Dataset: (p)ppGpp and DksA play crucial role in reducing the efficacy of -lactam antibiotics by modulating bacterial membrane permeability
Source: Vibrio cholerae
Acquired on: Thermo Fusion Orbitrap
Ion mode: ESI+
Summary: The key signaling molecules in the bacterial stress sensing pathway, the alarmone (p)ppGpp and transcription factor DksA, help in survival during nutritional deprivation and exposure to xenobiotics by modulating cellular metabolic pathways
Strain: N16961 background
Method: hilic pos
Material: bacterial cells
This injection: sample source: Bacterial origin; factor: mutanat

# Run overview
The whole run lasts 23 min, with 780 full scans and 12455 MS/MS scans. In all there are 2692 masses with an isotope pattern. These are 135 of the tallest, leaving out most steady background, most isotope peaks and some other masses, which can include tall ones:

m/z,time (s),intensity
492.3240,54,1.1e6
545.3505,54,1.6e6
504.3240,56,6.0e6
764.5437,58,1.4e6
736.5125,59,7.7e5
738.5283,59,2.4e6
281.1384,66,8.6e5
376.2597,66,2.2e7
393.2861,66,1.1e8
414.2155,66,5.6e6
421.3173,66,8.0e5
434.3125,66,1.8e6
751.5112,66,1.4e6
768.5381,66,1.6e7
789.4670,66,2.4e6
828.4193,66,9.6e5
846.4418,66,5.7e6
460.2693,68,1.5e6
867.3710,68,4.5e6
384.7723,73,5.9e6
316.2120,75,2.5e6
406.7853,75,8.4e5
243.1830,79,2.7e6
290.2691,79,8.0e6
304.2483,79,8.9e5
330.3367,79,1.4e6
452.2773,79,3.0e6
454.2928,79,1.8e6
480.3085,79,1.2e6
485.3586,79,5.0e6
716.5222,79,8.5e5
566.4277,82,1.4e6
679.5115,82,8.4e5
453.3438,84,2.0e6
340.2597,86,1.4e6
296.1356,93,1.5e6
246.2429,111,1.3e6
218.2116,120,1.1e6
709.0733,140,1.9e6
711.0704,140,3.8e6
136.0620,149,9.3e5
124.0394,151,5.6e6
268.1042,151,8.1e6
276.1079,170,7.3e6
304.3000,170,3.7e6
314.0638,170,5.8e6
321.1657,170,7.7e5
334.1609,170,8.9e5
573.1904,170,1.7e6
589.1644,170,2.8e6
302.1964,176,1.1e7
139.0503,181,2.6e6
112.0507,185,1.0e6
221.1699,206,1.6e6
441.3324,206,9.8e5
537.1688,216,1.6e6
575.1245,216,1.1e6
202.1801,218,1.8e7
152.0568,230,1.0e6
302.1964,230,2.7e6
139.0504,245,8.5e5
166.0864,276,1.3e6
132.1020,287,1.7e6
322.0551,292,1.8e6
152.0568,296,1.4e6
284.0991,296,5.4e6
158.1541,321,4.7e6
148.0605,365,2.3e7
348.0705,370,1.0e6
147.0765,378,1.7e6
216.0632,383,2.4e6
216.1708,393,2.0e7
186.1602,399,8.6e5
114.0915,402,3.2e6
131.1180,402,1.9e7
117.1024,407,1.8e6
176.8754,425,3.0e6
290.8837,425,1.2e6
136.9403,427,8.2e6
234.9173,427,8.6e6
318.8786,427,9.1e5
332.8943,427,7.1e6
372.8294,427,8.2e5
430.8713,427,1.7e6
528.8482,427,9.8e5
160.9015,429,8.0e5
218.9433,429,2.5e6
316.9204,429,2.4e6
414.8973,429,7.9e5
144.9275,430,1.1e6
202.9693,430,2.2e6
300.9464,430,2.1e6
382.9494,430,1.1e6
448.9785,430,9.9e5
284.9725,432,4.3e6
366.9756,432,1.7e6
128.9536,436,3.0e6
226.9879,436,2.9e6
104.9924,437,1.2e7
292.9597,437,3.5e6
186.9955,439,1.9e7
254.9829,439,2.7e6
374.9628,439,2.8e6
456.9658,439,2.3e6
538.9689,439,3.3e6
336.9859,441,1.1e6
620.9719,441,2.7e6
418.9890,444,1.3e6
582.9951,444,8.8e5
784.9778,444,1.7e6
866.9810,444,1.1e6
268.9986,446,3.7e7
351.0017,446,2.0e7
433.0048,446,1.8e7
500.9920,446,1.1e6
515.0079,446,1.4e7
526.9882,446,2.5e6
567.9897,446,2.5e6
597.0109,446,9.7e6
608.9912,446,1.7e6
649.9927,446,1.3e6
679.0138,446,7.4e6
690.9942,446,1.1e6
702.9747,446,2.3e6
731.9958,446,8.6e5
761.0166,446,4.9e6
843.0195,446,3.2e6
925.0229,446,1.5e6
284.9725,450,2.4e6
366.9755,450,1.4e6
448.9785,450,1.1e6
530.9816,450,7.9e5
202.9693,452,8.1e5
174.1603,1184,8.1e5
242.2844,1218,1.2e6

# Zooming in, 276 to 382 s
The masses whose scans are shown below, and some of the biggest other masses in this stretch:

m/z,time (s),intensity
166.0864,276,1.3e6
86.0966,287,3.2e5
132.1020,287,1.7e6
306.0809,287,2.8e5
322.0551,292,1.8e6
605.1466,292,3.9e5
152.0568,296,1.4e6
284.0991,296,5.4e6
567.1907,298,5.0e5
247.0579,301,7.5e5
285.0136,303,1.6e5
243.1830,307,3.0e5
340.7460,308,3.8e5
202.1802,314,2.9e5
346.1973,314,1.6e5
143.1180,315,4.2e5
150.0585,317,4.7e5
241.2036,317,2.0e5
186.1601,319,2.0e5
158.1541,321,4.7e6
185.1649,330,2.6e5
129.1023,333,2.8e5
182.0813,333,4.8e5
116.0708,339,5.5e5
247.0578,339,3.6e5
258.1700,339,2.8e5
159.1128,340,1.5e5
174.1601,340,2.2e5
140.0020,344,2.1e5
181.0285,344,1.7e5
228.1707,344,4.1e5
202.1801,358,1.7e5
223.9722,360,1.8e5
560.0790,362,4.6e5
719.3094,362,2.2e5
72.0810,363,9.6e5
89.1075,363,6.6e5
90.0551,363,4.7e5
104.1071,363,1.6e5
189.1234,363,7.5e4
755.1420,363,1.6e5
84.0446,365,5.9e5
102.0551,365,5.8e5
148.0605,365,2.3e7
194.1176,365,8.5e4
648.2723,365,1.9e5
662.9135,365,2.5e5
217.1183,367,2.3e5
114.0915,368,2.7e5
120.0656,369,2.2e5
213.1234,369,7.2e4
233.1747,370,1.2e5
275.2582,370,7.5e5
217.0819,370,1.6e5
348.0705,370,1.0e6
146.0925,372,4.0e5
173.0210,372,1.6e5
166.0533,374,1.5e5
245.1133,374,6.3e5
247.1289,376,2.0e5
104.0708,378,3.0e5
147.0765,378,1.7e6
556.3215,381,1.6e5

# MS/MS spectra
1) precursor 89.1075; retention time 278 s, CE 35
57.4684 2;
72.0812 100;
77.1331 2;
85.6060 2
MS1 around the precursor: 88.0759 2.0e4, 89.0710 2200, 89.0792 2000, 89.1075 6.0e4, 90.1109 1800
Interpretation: Neutral losses: NH3 to 72.0812. Ion C4H13N2+, likely [M+H]+ of C4H12N2; structure open. Class: Organonitrogen compounds. A better scan would help confirm this.
Ranked candidates for C4H12N2 [M+H]+:
- Putrescine, NCCCCN, p=14%
- 1,1-Dimethylethylenediamine, CN(C)CCN, p=4%
- N-Ethylethylenediamine, CCNCCN, p=4%
- N'-methylpropane-1,3-diamine, CNCCCN, p=3%
- not listed, p=75%

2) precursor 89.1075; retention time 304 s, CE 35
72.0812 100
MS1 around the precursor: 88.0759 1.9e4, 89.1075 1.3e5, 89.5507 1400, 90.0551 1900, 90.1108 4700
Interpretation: Ion C4H13N2+, likely [M+H]+ of C4H12N2; structure open. Class: Organonitrogen compounds.
Ranked candidates for C4H12N2 [M+H]+:
- Putrescine, NCCCCN, p=37%
- 1,1-Dimethylethylenediamine, CN(C)CCN, p=5%
- N-Ethylethylenediamine, CCNCCN, p=4%
- not listed, p=54%

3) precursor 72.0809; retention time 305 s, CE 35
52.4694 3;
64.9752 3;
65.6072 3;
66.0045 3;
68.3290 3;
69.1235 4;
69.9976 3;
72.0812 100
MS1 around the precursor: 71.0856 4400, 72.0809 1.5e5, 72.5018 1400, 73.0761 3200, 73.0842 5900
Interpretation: This mass peaks at the same time as that of scan 1, and together they fit one molecule, C4H12N2, as [M+H]+ there and [M+H-NH3]+ here. So this ion is probably C4H10N+.

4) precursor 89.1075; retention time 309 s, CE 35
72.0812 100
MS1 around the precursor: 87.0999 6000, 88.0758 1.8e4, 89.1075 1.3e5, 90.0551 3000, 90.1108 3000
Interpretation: Neutral losses: NH3 to 72.0812. Likely Putrescine, NCCCCN (C4H12N2, [M+H]+). Class: Organonitrogen compounds. A better scan would help confirm this.
Ranked candidates for C4H12N2 [M+H]+:
- Putrescine, NCCCCN, p=89%
- not listed, p=11%

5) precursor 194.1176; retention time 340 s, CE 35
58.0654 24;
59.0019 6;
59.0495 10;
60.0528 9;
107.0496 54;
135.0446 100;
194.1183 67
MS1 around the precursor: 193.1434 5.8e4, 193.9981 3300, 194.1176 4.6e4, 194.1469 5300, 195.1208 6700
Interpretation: Neutral losses: C3H9N to 135.0446. Fragments: 135.0446 C8H7O2+, 107.0496 C7H7O+, 59.0495 C3H7O+, 58.0654 C3H8N+. Ion C11H16NO2+, likely [M]+ of C11H16NO2; structure open.
Ranked candidates for C11H16NO2 [M]+:
- (4-carboxyphenyl)methyl-trimethylazanium, C[N+](C)(C)Cc1ccc(C(=O)O)cc1, p=56%
- (3-carboxyphenyl)methyl-trimethylazanium, C[N+](C)(C)Cc1cccc(C(=O)O)c1, p=6%
- not listed, p=38%

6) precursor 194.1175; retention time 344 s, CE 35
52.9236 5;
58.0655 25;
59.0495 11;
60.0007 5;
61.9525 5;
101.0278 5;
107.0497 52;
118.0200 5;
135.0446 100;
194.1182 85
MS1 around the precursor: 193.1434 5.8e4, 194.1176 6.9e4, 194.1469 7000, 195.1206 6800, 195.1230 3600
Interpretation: Neutral losses: C3H9N to 135.0446. Ion C11H16NO2+, likely [M]+ of C11H16NO2; structure open.
Ranked candidates for C11H16NO2 [M]+:
- (4-carboxyphenyl)methyl-trimethylazanium, C[N+](C)(C)Cc1ccc(C(=O)O)cc1, p=55%
- (3-carboxyphenyl)methyl-trimethylazanium, C[N+](C)(C)Cc1cccc(C(=O)O)c1, p=6%
- not listed, p=39%

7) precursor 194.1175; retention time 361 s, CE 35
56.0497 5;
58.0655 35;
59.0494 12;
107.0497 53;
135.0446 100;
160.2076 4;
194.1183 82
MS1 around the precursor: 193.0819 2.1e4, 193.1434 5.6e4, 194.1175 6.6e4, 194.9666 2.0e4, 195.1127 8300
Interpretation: Ion C11H16NO2+, likely [M]+ of C11H16NO2; structure open.
Ranked candidates for C11H16NO2 [M]+:
- (4-carboxyphenyl)methyl-trimethylazanium, C[N+](C)(C)Cc1ccc(C(=O)O)cc1, p=56%
- (3-carboxyphenyl)methyl-trimethylazanium, C[N+](C)(C)Cc1cccc(C(=O)O)c1, p=6%
- not listed, p=38%

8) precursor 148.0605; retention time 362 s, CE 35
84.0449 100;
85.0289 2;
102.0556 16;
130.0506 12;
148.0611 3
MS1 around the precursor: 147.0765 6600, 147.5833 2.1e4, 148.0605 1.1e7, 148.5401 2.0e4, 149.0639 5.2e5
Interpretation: Assigned product ions: 130.0506 C5H8NO3+, 102.0556 C4H8NO2+, 84.0449 C4H6NO+. C5H9NO4, seen as [M+H]+; assigned to glutamic acid, NC(CCC(=O)O)C(=O)O. Class: Carboxylic acids and derivatives.
Ranked candidates for C5H9NO4 [M+H]+:
- glutamic acid, NC(CCC(=O)O)C(=O)O, p=94%
- not listed, p=6%

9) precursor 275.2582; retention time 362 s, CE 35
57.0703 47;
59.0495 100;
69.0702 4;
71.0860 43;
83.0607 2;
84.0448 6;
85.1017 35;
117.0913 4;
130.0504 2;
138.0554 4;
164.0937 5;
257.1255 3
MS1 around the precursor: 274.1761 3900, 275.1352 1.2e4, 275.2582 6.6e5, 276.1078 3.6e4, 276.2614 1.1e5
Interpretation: Assigned product ions: 71.0860 C5H11+, 59.0495 C3H7O+, 57.0703 C4H9+. Ion C16H35O3+, likely [M+H]+ of C16H34O3; structure open.
Ranked candidates for C16H34O3 [M+H]+:
- 1-(1-decoxypropan-2-yloxy)propan-2-ol, CCCCCCCCCCOCC(C)OCC(C)O, p=11%
- CC(C)CCCC(C)CCOCC(C)OCC(C)O (in silico), p=8%
- not listed, p=81%

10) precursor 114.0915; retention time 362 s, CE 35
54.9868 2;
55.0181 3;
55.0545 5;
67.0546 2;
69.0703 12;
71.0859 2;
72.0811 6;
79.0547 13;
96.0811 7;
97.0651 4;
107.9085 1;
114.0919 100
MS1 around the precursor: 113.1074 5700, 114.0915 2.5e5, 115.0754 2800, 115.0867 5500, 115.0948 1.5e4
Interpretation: The ion is C6H12NO+.

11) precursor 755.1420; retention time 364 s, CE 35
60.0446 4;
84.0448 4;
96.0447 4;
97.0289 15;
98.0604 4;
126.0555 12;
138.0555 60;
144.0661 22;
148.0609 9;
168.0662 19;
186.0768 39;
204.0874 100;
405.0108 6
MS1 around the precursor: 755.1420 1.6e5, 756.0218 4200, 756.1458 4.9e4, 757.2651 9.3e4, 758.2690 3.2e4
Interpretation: Level 4: C22H34N4O23S | [M+H]+.

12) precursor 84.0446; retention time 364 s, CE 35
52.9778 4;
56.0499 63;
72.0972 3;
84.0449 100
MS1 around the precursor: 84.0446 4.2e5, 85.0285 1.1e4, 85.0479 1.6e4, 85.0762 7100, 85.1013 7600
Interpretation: Comes out with scan 8, which has this ion among its fragments, so it may be a piece broken off in the ion source. From this scan alone: The ion is C4H6NO+. May be an in-source fragment.

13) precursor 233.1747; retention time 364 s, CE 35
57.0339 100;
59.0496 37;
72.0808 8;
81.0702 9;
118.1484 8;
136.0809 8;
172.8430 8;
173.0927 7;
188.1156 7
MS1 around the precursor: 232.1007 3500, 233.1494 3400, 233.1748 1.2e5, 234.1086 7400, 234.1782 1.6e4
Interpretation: The ion is C12H25O4+.
Ranked candidates:
- C=CCOCC(C)OCC(C)OCC(C)O as [M+H]+, p=5%
- Tetrapropylene glycol, CC(O)COC(C)COC(C)COC(C)CO as [M+H-H2O]+, p=5%
- not listed, p=90%

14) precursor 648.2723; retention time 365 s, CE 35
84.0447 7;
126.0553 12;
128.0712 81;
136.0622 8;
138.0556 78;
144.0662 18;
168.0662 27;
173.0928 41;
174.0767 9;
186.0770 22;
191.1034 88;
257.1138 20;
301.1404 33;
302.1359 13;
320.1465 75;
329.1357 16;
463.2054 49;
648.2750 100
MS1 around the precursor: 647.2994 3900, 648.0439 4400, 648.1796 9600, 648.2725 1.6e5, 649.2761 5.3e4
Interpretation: Ion C26H42N5O14+, likely [M+H]+ of C26H41N5O14; structure open.
Ranked candidates:
- CC(=O)NC1C2OCC(O2)C(O)C1OC(C)C(=O)NC(C)C(=O)NC(CCC(=O)NC(CCCC(N)C(=O)O)C(=O)O)C(=O)O as [M+H]+, p=21%
- CC(=O)NC1C(O)OC(CO)C(O)C1OC(C)C(=O)NC(C)C(=O)NC(CCC(=O)NC(CCCC(N)C(=O)O)C(=O)O)C(=O)O as [M+H-H2O]+, p=13%
- not listed, p=66%

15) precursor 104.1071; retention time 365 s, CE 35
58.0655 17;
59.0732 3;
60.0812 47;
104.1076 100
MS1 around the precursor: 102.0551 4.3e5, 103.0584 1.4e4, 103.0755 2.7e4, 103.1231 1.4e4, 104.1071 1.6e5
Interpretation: C5H14NO, seen as [M]+; assigned to Choline, C[N+](C)(C)CCO. Class: Organonitrogen compounds.
Ranked candidates for C5H14NO [M]+:
- Choline, C[N+](C)(C)CCO, p=93%
- not listed, p=7%

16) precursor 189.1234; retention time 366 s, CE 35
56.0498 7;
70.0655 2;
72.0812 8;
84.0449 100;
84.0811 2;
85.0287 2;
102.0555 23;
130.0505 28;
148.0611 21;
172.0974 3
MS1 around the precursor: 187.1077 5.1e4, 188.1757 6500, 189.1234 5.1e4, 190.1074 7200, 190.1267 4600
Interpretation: Ion C8H17N2O3+, likely [M+H]+ of C8H16N2O3; structure open. Class: Carboxylic acids and derivatives.
Ranked candidates for C8H16N2O3 [M+H]+:
- N-alpha-acetyllysine, CC(=O)NC(CCCCN)C(=O)O, p=22%
- not listed, p=78%

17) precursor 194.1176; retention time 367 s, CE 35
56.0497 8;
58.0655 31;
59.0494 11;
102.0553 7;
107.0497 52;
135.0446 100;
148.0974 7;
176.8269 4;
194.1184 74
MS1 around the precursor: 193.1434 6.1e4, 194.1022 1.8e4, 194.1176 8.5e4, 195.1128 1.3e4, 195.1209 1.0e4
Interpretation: Ion C11H16NO2+, likely [M]+ of C11H16NO2; structure open.
Ranked candidates for C11H16NO2 [M]+:
- (4-carboxyphenyl)methyl-trimethylazanium, C[N+](C)(C)Cc1ccc(C(=O)O)cc1, p=56%
- (3-carboxyphenyl)methyl-trimethylazanium, C[N+](C)(C)Cc1cccc(C(=O)O)c1, p=6%
- not listed, p=38%

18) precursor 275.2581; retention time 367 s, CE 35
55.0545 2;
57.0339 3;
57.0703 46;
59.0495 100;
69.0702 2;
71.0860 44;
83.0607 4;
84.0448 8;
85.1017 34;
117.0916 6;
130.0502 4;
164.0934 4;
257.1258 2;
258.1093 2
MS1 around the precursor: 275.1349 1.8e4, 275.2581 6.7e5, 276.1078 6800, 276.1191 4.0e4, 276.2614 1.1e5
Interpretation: Ion C16H35O3+, likely [M+H]+ of C16H34O3; structure open.
Ranked candidates for C16H34O3 [M+H]+:
- 1-(1-decoxypropan-2-yloxy)propan-2-ol, CCCCCCCCCCOCC(C)OCC(C)O, p=11%
- CC(C)CCCC(C)CCOCC(C)OCC(C)O (in silico), p=8%
- not listed, p=81%

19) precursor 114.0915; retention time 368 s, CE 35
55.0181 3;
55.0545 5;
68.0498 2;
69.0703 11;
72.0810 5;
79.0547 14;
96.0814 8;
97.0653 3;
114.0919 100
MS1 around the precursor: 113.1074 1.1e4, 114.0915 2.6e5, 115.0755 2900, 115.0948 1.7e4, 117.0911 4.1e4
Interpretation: Assigned product ions: 97.0653 C6H9O+, 96.0814 C6H10N+, 79.0547 C6H7+, 72.0810 C4H10N+, 69.0703 C5H9+, 55.0545 C4H7+. The ion is C6H12NO+.

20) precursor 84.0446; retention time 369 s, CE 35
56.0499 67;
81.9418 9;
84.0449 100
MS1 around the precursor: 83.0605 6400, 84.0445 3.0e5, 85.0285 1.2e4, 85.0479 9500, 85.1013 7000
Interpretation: Appears at about the same time as scan 8, which has this ion among its fragments, so it may be a piece formed before the scan. Without that clue: The ion is C4H6NO+. May be an in-source fragment.

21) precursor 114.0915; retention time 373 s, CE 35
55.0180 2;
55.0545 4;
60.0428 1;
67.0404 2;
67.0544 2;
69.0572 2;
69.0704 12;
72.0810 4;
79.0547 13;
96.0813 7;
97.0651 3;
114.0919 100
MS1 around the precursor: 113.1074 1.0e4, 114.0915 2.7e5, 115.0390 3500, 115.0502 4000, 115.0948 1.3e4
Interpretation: Assigned product ions: 79.0547 C6H7+, 69.0704 C5H9+. The ion is C6H12NO+.

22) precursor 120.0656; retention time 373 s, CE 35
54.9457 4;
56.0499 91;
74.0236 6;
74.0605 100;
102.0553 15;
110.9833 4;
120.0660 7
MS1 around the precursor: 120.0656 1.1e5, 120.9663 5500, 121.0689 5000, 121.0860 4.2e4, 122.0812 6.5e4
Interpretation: Ion C4H10NO3+, likely [M+H]+ of C4H9NO3; structure open. Class: Carboxylic acids and derivatives.
Ranked candidates for C4H9NO3 [M+H]+:
- threonine, CC(O)C(N)C(=O)O, p=16%
- not listed, p=84%

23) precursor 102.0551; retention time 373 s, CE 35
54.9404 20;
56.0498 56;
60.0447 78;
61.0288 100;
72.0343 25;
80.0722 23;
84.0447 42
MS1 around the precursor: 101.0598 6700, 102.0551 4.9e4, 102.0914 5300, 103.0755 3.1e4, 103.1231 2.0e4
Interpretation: Elutes with scan 8, whose fragments include this mass, so it may be a piece broken off in the ion source. From this scan alone: The ion is C4H8NO2+. May be an in-source fragment.

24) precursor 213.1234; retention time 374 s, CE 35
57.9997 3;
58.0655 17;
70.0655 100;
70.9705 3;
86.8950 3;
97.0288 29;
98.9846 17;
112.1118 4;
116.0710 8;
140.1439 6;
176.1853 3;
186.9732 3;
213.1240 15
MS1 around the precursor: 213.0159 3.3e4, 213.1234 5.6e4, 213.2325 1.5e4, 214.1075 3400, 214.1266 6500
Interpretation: [M+H]+ of C10H16N2O3; a weak lead is Pro-Pro, O=C(O)C1CCCN1C(=O)C1CCCN1 or something close to it. Class: Carboxylic acids and derivatives.

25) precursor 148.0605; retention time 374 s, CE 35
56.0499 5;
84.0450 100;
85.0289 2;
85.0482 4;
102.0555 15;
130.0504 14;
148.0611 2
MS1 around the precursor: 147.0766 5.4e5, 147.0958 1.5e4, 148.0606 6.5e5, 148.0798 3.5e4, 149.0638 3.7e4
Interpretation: The precursor loses H2O (water) to 130.0504, CH2O2 (formic acid (or H2O + CO)) to 102.0555. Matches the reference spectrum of glutamic acid. Formula C5H9NO4, ion [M+H]+, structure NC(CCC(=O)O)C(=O)O. Regioisomers cannot be ruled out by MS2. Class: Carboxylic acids and derivatives.

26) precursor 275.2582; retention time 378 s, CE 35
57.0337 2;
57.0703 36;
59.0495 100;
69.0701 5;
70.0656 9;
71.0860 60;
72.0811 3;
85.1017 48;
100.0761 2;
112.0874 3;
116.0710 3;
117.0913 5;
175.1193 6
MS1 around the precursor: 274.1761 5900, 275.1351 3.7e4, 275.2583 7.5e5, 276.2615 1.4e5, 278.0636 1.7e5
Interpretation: Ion C16H35O3+, likely [M+H]+ of C16H34O3; structure open.
Ranked candidates for C16H34O3 [M+H]+:
- 1-(1-decoxypropan-2-yloxy)propan-2-ol, CCCCCCCCCCOCC(C)OCC(C)O, p=11%
- CC(C)CCCC(C)CCOCC(C)OCC(C)O (in silico), p=8%
- not listed, p=81%

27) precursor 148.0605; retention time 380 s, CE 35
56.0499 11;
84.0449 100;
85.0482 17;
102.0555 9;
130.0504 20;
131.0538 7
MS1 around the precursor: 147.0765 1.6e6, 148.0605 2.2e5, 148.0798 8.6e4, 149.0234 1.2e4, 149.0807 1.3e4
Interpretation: Assigned product ions: 130.0504 C5H8NO3+, 84.0449 C4H6NO+. [M+H]+ of glutamic acid (C5H9NO4); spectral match. NC(CCC(=O)O)C(=O)O Stereochemistry is not determined. Class: Organic acids and derivatives / Carboxylic acids and derivatives.

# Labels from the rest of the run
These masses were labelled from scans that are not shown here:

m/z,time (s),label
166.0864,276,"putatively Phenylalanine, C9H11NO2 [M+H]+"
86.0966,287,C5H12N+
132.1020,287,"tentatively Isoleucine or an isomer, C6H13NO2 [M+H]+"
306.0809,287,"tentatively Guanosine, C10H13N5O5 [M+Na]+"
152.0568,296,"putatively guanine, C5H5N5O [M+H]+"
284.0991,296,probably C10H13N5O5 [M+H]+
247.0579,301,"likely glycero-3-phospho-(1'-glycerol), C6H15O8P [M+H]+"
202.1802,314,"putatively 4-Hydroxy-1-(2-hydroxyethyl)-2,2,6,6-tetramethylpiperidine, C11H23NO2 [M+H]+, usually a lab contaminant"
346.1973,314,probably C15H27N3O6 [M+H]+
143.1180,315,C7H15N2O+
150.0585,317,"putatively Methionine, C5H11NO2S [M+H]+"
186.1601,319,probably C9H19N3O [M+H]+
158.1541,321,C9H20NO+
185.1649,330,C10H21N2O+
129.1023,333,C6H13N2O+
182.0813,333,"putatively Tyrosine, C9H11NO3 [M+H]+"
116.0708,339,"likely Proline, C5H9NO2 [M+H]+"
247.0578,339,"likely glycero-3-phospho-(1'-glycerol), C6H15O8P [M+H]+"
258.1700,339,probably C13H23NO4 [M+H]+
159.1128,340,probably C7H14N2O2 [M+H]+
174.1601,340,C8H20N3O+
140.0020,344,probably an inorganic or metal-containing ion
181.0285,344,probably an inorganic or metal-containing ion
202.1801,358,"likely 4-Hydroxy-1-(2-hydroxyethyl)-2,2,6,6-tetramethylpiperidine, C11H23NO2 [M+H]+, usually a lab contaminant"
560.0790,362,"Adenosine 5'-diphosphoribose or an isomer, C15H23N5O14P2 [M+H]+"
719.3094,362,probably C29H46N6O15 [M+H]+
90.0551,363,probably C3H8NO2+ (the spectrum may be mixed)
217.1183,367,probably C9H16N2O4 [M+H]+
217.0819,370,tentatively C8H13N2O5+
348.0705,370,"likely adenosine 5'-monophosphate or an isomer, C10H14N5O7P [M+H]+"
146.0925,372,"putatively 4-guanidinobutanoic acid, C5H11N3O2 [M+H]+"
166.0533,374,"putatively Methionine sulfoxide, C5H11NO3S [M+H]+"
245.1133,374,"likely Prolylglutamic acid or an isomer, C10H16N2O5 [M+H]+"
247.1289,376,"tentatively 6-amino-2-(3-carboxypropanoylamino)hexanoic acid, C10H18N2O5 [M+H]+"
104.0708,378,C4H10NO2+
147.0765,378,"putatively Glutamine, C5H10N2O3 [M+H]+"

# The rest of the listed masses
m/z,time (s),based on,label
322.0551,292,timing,probably [M+K]+ of the molecule that gives 306.0809 (tentatively Guanosine)
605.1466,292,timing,probably [2M+K]+ of the molecule that gives 306.0809 (tentatively Guanosine)
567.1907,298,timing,probably [2M+H]+ of the molecule that gives 284.0991 (C10H13N5O5)
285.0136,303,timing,probably [M+K]+ of the molecule that gives 247.0579 (likely glycero-3-phospho-(1'-glycerol))
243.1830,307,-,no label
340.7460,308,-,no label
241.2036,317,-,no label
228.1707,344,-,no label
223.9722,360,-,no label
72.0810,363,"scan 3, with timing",probably [M+H-NH3]+ of the molecule that gives 89.1075 (likely Putrescine)
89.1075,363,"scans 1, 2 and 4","likely Putrescine, C4H12N2 [M+H]+"
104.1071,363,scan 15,"Choline, C5H14NO [M]+"
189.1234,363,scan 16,probably C8H16N2O3 [M+H]+
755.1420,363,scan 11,probably C22H34N4O23S [M+H]+
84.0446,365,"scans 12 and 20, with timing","C4H6NO+, probably an in-source fragment of the molecule that gives 148.0605 (glutamic acid)"
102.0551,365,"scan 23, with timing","C4H8NO2+, probably an in-source fragment of the molecule that gives 148.0605 (glutamic acid)"
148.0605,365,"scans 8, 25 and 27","glutamic acid, C5H9NO4 [M+H]+"
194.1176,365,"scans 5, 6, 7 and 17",probably C11H16NO2 [M]+
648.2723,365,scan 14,probably C26H41N5O14 [M+H]+
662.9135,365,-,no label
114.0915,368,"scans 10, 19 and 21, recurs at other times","C6H12NO+ (perhaps background, or a peak's tail)"
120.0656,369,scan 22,probably C4H9NO3 [M+H]+
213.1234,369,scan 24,"tentatively Pro-Pro or an isomer, C10H16N2O3 [M+H]+"
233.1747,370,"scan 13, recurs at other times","C12H25O4+ (perhaps background, or a peak's tail)"
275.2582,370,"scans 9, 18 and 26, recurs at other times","probably C16H34O3 [M+H]+ (perhaps background, or a peak's tail)"
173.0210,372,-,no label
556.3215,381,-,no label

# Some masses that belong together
- At 287 s, 3 masses probably come from one molecule, tentatively Guanosine (C10H13N5O5): 306.0809 [M+Na]+, 322.0551 [M+K]+ and 605.1466 [2M+K]+.
- At 296 s, 2 masses probably come from one molecule, C10H13N5O5: 284.0991 [M+H]+ and 567.1907 [2M+H]+.
- At 301 s, 2 masses probably come from one molecule, likely glycero-3-phospho-(1'-glycerol) (C6H15O8P): 247.0579 [M+H]+ and 285.0136 [M+K]+.
- At 363 s, 2 masses probably come from one molecule, likely Putrescine (C4H12N2): 89.1075 [M+H]+ and 72.0810 [M+H-NH3]+.
- At 365 s, 3 masses probably come from one molecule, glutamic acid (C5H9NO4): 148.0605 [M+H]+, 84.0446 fragment and 102.0551 fragment.